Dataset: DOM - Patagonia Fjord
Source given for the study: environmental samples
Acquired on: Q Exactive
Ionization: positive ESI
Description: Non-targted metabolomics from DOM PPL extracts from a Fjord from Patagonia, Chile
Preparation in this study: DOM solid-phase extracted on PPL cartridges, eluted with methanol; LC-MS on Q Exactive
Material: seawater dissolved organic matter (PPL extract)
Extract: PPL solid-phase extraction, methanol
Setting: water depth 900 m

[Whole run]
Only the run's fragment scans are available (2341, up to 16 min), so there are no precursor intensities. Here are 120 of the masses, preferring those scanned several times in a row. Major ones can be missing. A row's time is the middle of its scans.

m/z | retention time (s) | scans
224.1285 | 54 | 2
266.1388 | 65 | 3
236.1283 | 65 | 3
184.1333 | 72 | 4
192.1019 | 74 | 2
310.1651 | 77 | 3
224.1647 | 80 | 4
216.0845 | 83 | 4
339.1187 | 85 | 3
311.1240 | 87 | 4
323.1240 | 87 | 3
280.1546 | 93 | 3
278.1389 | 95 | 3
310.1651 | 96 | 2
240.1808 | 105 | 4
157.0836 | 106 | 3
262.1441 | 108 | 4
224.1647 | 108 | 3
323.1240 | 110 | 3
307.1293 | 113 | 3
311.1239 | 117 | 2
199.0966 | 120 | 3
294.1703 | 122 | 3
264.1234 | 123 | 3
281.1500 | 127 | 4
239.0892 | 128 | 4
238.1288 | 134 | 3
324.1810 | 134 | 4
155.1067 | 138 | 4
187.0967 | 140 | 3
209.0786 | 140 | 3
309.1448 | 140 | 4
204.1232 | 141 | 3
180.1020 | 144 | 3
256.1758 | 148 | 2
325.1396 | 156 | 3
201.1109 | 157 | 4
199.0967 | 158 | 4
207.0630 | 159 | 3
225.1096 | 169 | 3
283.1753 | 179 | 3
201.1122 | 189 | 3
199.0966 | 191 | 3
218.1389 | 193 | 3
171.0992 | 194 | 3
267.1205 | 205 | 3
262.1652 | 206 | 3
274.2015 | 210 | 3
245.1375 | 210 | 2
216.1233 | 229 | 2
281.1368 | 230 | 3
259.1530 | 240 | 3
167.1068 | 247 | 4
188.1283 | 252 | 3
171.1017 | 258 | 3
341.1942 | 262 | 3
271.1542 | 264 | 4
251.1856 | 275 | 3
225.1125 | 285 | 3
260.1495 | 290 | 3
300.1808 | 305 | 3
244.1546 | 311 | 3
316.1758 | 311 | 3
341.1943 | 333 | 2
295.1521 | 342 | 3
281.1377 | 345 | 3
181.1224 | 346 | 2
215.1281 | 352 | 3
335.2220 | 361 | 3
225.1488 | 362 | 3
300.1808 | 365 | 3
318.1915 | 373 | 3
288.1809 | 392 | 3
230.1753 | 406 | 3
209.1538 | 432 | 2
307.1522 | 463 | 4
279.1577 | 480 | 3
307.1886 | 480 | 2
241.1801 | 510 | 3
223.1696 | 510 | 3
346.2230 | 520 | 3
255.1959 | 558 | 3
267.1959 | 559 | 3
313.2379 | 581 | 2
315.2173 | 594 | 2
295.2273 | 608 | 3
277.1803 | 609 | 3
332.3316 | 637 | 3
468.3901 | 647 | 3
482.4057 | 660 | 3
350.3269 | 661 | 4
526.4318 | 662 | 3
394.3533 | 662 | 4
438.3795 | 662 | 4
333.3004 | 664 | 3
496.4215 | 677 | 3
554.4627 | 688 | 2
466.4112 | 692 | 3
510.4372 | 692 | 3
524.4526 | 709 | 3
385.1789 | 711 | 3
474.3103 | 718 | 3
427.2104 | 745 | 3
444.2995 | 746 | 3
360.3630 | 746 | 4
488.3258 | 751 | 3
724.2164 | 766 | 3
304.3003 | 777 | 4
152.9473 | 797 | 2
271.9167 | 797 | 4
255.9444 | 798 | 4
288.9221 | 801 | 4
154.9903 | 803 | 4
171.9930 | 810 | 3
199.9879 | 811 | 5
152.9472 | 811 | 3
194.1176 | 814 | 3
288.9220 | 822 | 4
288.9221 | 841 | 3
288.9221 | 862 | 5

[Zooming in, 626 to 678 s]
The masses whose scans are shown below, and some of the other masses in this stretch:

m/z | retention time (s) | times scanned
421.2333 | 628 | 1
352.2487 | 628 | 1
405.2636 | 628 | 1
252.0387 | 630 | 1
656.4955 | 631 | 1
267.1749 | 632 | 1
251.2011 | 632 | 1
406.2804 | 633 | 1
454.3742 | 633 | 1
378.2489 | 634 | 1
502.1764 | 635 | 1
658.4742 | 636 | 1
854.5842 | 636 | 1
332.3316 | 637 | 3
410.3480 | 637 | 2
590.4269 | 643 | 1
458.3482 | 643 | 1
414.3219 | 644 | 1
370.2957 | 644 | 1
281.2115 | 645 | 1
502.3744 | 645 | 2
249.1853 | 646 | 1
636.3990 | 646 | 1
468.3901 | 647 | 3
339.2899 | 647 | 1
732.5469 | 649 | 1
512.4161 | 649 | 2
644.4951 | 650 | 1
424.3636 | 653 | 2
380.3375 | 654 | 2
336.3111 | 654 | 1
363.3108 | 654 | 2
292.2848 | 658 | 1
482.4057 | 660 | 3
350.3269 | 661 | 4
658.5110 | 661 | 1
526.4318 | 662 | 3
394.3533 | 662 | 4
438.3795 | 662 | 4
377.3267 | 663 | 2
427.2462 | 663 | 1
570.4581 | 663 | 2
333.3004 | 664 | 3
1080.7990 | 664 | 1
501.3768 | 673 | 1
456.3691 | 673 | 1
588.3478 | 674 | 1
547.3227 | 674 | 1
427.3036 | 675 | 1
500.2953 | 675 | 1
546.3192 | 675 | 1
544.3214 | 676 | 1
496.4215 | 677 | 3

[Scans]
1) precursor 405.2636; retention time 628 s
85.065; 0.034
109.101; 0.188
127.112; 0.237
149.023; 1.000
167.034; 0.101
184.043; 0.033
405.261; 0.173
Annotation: C24H37O5+; most likely C24H36O5 as [M+H]+. No structure assigned. Likely class: Benzene and substituted derivatives.
Possible structures for C24H36O5 [M+H]+ (probability): 2-O-octanoyl 1-O-octyl benzene-1,2-dicarboxylate, CCCCCCCCOC(=O)c1ccccc1C(=O)OC(=O)CCCCCCC: 7%; CCCCC(CC)COC(=O)c1ccccc1C(=O)OCC(CC)CCC(C)=O (in silico): 5%; CCCCCCCCOC(=O)c1ccccc1C(=O)OCCCCCCCC=O (in silico): 3%; something else: 85%
Peaks: 405.261 C24H37O5+ precursor; 167.034 C8H7O4+; 149.023 C8H5O3+; 127.112 C8H15O+; 109.101 C8H13+

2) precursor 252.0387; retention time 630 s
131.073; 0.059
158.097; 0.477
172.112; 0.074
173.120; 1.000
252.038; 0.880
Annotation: The ion is best explained as C12H15BrN+.
Peaks: 252.038 C12H15BrN+ precursor; 173.120 C12H15N+•; 172.112 C12H14N+; 158.097 C11H12N+

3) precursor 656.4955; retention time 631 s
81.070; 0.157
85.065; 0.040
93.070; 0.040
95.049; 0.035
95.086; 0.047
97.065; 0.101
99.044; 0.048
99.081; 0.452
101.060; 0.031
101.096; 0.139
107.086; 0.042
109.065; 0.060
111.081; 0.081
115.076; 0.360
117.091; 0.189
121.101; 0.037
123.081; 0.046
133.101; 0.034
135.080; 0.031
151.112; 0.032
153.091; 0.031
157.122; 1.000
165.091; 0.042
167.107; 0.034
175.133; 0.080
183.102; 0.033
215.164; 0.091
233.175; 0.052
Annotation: C33H70NO11+; most likely C33H66O11 as [M+NH4]+. No structure assigned.
Possible structures for C33H66O11 [M+NH4]+ (probability): C=CCOCC(C)OCC(C)OCC(C)OCC(C)OCC(C)OCC(C)OCC(C)OCC(C)OCC(C)OCC(C)O (in silico): 7%; C=CCOC(C)COC(C)COC(C)COC(C)COC(C)COC(C)COC(C)COC(C)COC(C)COC(C)CO (in silico): 4%; something else: 89%
Peaks: 233.175 C12H25O4+; 215.164 C12H23O3+; 175.133 C9H19O3+; 165.091 C10H13O2+; 157.122 C9H17O2+; 117.091 C6H13O2+; 115.076 C6H11O2+; 111.081 C7H11O+; 109.065 C7H9O+; 107.086 C8H11+; 101.096 C6H13O+; 99.081 C6H11O+; 99.044 C5H7O2+; 97.065 C6H9O+; 95.086 C7H11+; 93.070 C7H9+; 81.070 C6H9+

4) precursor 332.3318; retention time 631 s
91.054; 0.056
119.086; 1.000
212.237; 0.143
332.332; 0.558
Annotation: Composition C23H42N+; not identified further. Likely class: Benzene and substituted derivatives.
Peaks: 332.332 C23H42N+ precursor; 212.237 C14H30N+; 119.086 C9H11+; 91.054 C7H7+

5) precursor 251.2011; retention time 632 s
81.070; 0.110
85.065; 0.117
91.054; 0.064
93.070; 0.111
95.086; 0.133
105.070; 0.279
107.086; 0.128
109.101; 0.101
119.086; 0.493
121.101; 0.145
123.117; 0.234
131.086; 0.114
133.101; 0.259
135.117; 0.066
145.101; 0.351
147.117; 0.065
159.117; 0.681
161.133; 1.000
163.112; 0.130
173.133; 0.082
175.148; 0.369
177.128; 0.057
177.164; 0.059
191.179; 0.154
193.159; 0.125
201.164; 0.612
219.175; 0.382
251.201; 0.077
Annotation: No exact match. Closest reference: 5-hydroxyculmorin, CC1(C)C(O)CCC2(C)C3C(O)CC2(C)C(O)C31 ([M+H-H2O]+ 237.1849), shifted by +14.0157 (+CH2). Ion formula C16H27O2+. Most simply one more CH2 (methylated form or homolog), position undetermined. The formula is firmer than the structure.
Peaks: 251.201 C16H27O2+ precursor; 219.175 C15H23O+; 201.164 C15H21+; 191.179 C14H23+; 177.164 C13H21+; 177.128 C12H17O+; 175.148 C13H19+; 173.133 C13H17+; 163.112 C11H15O+; 161.133 C12H17+; 147.117 C11H15+; 135.117 C10H15+; 131.086 C10H11+; 123.117 C9H15+; 119.086 C9H11+; 109.101 C8H13+; 107.086 C8H11+; 105.070 C8H9+; 95.086 C7H11+; 93.070 C7H9+; 91.054 C7H7+; 85.065 C5H9O+; 81.070 C6H9+

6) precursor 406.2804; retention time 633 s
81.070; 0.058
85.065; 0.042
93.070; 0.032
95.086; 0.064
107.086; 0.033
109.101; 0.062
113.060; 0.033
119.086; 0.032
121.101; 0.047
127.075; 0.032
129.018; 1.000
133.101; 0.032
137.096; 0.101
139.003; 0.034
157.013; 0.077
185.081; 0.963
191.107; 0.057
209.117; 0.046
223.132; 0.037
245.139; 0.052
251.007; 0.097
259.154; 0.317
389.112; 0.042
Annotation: C20H40NO7+; most likely C20H36O7 as [M+NH4]+. No structure assigned.
Peaks: 259.154 C13H23O5+; 245.139 C12H21O5+; 209.117 C12H17O3+; 191.107 C12H15O2+; 185.081 C9H13O4+; 157.013 C6H5O5+; 137.096 C9H13O+; 129.018 C5H5O4+; 109.101 C8H13+; 95.086 C7H11+; 85.065 C5H9O+; 81.070 C6H9+

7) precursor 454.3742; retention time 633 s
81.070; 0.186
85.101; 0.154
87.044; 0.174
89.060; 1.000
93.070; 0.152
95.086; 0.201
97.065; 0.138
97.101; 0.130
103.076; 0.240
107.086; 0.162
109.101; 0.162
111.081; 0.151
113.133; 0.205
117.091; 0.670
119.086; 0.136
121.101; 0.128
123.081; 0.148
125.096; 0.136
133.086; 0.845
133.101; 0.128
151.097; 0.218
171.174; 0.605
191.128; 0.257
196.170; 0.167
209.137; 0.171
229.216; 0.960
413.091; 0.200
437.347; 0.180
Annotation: C23H52NO7+; most likely C23H48O7 as [M+NH4]+. No structure assigned. Likely class: Organooxygen compounds.
Possible structures for C23H48O7 [M+NH4]+ (probability): CCCCCCCCOCC(C)OCC(C)OCC(C)OCCOCCOCCO (in silico): 19%; something else: 81%
Peaks: 437.347 C23H49O7+; 229.216 C14H29O2+; 196.170 C12H22NO+; 191.128 C9H19O4+; 171.174 C11H23O+; 151.097 C6H15O4+; 125.096 C8H13O+; 119.086 C9H11+; 117.091 C6H13O2+; 113.133 C8H17+; 111.081 C7H11O+; 109.101 C8H13+; 107.086 C8H11+; 103.076 C5H11O2+; 97.101 C7H13+; 97.065 C6H9O+; 95.086 C7H11+; 93.070 C7H9+; 89.060 C4H9O2+; 87.044 C4H7O2+; 85.101 C6H13+; 81.070 C6H9+

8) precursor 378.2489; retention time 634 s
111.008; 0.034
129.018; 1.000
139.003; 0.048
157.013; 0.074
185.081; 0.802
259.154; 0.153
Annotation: Tributyl citrate, C18H32O7, [M+NH4]+, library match (level 2). SMILES C(C)CCOC(=O)C(O)(CC(=O)OCCCC)CC(=O)OCCCC. Class: Organic acids and derivatives > Carboxylic acids and derivatives.
Peaks: 259.154 C13H23O5+; 185.081 C9H13O4+; 157.013 C6H5O5+; 129.018 C5H5O4+; 111.008 C5H3O3+

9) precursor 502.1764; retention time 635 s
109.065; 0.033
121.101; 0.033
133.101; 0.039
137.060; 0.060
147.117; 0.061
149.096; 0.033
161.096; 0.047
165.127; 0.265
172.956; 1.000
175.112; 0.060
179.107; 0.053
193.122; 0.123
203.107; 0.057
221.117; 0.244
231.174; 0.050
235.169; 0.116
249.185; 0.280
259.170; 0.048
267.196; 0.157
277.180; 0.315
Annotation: C24H34Cl2NO6+; most likely C24H30Cl2O6 as [M+NH4]+. No structure assigned. Likely class: Prenol lipids.
Peaks: 277.180 C17H25O3+; 267.196 C16H27O3+; 259.170 C17H23O2+; 249.185 C16H25O2+; 235.169 C15H23O2+; 231.174 C16H23O+; 221.117 C13H17O3+; 203.107 C13H15O2+; 193.122 C12H17O2+; 179.107 C11H15O2+; 175.112 C12H15O+; 172.956 C7H3Cl2O+; 165.127 C11H17O+; 161.096 C11H13O+; 147.117 C11H15+; 137.060 C8H9O2+

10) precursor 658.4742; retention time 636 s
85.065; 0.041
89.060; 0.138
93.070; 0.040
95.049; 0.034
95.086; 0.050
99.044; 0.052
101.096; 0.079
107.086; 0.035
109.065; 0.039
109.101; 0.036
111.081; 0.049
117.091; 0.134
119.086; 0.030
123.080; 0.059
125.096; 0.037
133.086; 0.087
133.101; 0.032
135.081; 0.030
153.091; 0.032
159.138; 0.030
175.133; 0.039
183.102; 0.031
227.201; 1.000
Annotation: C32H68NO12+; most likely C32H64O12 as [M+NH4]+. No structure assigned.
Possible structures for C32H64O12 [M+NH4]+ (probability): CCCCCCCCCCCC(=O)OCCOCCOCCOCCOCCOCCOCCOCCOCCOCCO: 32%; something else: 68%
Peaks: 227.201 C14H27O2+; 117.091 C6H13O2+; 111.081 C7H11O+; 101.096 C6H13O+; 99.044 C5H7O2+; 95.086 C7H11+; 93.070 C7H9+; 89.060 C4H9O2+; 85.065 C5H9O+

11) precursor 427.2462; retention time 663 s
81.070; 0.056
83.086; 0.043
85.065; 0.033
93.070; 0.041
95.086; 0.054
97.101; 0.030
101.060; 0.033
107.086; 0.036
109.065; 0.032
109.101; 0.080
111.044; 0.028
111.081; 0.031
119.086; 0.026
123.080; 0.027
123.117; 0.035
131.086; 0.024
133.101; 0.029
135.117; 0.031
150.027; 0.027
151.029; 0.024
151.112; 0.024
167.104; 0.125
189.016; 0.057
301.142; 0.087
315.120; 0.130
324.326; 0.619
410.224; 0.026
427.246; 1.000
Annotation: Tentative composition C24H36NaO5+.

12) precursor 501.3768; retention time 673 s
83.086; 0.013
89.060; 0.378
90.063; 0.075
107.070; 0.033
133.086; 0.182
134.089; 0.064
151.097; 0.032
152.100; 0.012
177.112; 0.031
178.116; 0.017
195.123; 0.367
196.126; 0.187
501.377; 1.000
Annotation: C26H54NaO7+; most likely C26H54O7 as [M+Na]+. No structure assigned. This ion alone may not settle the call.
Peaks: 501.377 C26H54NaO7+ precursor; 195.123 C8H19O5+; 151.097 C6H15O4+; 107.070 C4H11O3+

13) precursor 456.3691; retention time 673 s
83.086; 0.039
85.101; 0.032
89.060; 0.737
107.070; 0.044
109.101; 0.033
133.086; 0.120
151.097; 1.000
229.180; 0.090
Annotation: Tentative composition C26H50NO5+.
Peaks: 229.180 C13H25O3+; 151.097 C6H15O4+; 107.070 C4H11O3+

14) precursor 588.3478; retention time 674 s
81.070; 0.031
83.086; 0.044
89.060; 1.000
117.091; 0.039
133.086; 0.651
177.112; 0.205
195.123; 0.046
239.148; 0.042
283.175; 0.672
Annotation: By mass alone: 89.060 C4H9O2+. Possible markers: 89.060 (polyethylene glycol unit).

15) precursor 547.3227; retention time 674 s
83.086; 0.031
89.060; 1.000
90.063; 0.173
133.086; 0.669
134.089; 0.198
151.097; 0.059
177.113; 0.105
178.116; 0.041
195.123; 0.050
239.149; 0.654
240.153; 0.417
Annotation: By mass alone: 151.097 C6H15O4+, 89.060 C4H9O2+. Possible markers: 89.060 (polyethylene glycol unit).

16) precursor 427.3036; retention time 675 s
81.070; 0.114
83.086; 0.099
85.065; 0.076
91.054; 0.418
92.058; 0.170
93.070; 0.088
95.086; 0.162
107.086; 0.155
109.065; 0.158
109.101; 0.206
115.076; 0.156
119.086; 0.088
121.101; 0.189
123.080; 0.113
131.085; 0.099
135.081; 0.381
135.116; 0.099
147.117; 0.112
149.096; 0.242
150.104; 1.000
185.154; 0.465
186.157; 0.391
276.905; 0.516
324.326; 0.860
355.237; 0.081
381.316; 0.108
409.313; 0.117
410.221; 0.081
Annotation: By mass alone: 149.096 C10H13O+, 147.117 C11H15+, 135.116 C10H15+, 131.085 C10H11+, 119.086 C9H11+, 115.076 C6H11O2+, 109.101 C8H13+, 109.065 C7H9O+, 107.086 C8H11+, 95.086 C7H11+, 93.070 C7H9+, 91.054 C7H7+, 85.065 C5H9O+, 83.086 C6H11+, 81.070 C6H9+. Possible markers: 91.054 (benzyl or tropylium).

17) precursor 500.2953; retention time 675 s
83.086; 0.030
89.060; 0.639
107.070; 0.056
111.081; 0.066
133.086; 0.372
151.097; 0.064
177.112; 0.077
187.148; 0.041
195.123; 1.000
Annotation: By mass alone: 151.097 C6H15O4+, 111.081 C7H11O+, 107.070 C4H11O3+, 89.060 C4H9O2+. Possible markers: 89.060 (polyethylene glycol unit).

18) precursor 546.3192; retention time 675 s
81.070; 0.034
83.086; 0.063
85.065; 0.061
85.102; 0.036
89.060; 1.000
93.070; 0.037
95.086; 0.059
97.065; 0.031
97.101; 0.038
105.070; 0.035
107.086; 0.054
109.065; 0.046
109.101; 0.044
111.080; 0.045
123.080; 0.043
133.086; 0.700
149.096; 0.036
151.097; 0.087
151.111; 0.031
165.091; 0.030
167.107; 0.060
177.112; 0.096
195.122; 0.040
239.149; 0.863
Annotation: Ranked ion formulas (unconfirmed): C27H49NO8P+ 0.51. The first would be C27H48NO8P as [M+H]+. Assuming C27H49NO8P+: fragments: 167.107 C10H15O2+, 151.097 C6H15O4+, 111.080 C7H11O+, 109.101 C8H13+, 109.065 C7H9O+, 107.086 C8H11+, 95.086 C7H11+, 85.065 C5H9O+, 83.086 C6H11+.

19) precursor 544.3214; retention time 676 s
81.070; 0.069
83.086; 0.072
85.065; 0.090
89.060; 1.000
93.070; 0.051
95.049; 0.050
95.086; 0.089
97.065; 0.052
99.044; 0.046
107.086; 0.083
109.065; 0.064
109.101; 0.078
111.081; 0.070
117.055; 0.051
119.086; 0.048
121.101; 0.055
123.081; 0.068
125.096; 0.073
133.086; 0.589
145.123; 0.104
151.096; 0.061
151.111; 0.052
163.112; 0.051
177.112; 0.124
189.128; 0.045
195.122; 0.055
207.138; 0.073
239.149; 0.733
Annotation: By mass alone: 163.112 C11H15O+, 151.111 C10H15O+, 151.096 C6H15O4+, 145.123 C8H17O2+, 125.096 C8H13O+, 117.055 C5H9O3+, 111.081 C7H11O+, 109.101 C8H13+, 109.065 C7H9O+, 107.086 C8H11+, 97.065 C6H9O+, 95.086 C7H11+, 95.049 C6H7O+, 93.070 C7H9+, 89.060 C4H9O2+, 85.065 C5H9O+, 83.086 C6H11+, 81.070 C6H9+. Possible markers: 89.060 (polyethylene glycol unit).

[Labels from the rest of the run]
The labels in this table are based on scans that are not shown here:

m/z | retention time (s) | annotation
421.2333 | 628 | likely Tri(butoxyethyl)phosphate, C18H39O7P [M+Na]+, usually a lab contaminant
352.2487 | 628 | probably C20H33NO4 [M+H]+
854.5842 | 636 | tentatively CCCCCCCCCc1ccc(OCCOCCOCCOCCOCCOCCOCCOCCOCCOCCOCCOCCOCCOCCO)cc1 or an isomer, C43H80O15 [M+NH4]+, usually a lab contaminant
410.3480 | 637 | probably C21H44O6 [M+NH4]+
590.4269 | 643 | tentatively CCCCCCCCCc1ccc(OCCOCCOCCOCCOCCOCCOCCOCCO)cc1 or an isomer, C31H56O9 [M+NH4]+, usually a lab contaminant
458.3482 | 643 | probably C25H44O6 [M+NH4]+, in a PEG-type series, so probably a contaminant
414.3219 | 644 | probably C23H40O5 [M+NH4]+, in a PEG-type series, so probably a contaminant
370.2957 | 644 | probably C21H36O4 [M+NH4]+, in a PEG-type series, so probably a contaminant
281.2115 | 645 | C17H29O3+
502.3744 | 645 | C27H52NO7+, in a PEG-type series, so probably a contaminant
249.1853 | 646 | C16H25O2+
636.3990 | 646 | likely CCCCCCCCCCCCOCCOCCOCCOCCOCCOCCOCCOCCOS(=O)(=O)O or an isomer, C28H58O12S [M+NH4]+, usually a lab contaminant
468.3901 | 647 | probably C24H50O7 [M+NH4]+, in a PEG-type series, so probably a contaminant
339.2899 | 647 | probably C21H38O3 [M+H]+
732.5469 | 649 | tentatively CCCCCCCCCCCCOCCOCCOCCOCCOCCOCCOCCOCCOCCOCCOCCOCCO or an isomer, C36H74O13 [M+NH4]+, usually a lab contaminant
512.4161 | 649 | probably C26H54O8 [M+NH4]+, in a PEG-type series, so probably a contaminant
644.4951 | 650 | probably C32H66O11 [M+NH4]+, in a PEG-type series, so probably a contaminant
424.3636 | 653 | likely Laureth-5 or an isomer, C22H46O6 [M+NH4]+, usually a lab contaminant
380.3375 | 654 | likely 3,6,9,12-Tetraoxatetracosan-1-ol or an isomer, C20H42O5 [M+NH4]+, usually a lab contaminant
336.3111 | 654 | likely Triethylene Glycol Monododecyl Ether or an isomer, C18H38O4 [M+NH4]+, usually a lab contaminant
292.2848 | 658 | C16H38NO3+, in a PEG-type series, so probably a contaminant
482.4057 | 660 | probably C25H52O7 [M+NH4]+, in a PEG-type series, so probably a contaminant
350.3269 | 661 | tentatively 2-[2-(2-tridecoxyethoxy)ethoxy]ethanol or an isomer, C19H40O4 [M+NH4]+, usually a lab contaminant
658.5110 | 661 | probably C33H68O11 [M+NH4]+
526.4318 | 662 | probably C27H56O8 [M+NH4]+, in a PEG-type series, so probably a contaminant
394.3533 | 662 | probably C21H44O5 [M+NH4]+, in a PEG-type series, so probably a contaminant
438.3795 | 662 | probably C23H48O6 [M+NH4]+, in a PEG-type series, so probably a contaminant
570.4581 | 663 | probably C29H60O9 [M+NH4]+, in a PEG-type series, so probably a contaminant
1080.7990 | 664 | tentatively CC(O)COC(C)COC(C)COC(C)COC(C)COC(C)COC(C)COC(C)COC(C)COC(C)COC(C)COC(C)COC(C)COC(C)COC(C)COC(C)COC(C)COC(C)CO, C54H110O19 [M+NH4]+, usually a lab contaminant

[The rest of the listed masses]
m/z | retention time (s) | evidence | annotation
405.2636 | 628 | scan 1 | probably C24H36O5 [M+H]+
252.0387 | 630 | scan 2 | C12H15BrN+
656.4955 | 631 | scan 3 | probably C33H66O11 [M+NH4]+
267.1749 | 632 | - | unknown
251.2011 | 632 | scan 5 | C16H27O2+
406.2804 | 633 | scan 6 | probably C20H36O7 [M+NH4]+
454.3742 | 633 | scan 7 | probably C23H48O7 [M+NH4]+
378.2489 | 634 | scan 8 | putatively Tributyl citrate, C18H32O7 [M+NH4]+, usually a lab contaminant
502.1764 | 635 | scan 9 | probably C24H30Cl2O6 [M+NH4]+
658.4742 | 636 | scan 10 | probably C32H64O12 [M+NH4]+
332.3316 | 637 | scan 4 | C23H42N+
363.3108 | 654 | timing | probably [M+H]+ of the molecule that gives 380.3375 (likely 3,6,9,12-Tetraoxatetracosan-1-ol or an isomer), usually a lab contaminant
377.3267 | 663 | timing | probably [M+H]+ of the molecule that gives 394.3533 (C21H44O5), in a PEG-type series, so probably a contaminant
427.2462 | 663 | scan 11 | tentatively C24H36NaO5+
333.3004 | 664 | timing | probably [M+H]+ of the molecule that gives 350.3269 (tentatively 2-[2-(2-tridecoxyethoxy)ethoxy]ethanol or an isomer), usually a lab contaminant
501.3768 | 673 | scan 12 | probably C26H54O7 [M+Na]+
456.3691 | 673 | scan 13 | tentatively C26H50NO5+
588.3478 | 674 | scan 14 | unknown
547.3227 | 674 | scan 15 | unknown
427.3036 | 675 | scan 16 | unknown
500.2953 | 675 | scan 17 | unknown
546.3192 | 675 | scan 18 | unknown
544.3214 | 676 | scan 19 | unknown
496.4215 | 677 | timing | probably [M+NH4]+ of the molecule that gives 501.3768 (C26H54O7)

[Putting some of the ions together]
- At 654 s, 2 masses probably come from one molecule, likely 3,6,9,12-Tetraoxatetracosan-1-ol or an isomer (C20H42O5), usually a lab contaminant: 380.3375 [M+NH4]+ and 363.3108 [M+H]+.
- At 661 s, 2 masses probably come from one molecule, tentatively 2-[2-(2-tridecoxyethoxy)ethoxy]ethanol or an isomer (C19H40O4), usually a lab contaminant: 350.3269 [M+NH4]+ and 333.3004 [M+H]+.
- At 662 s, 2 masses probably come from one molecule, C21H44O5, in a PEG-type series, so probably a contaminant: 394.3533 [M+NH4]+ and 377.3267 [M+H]+.
- At 673 s, 2 masses probably come from one molecule, C26H54O7: 501.3768 [M+Na]+ and 496.4215 [M+NH4]+.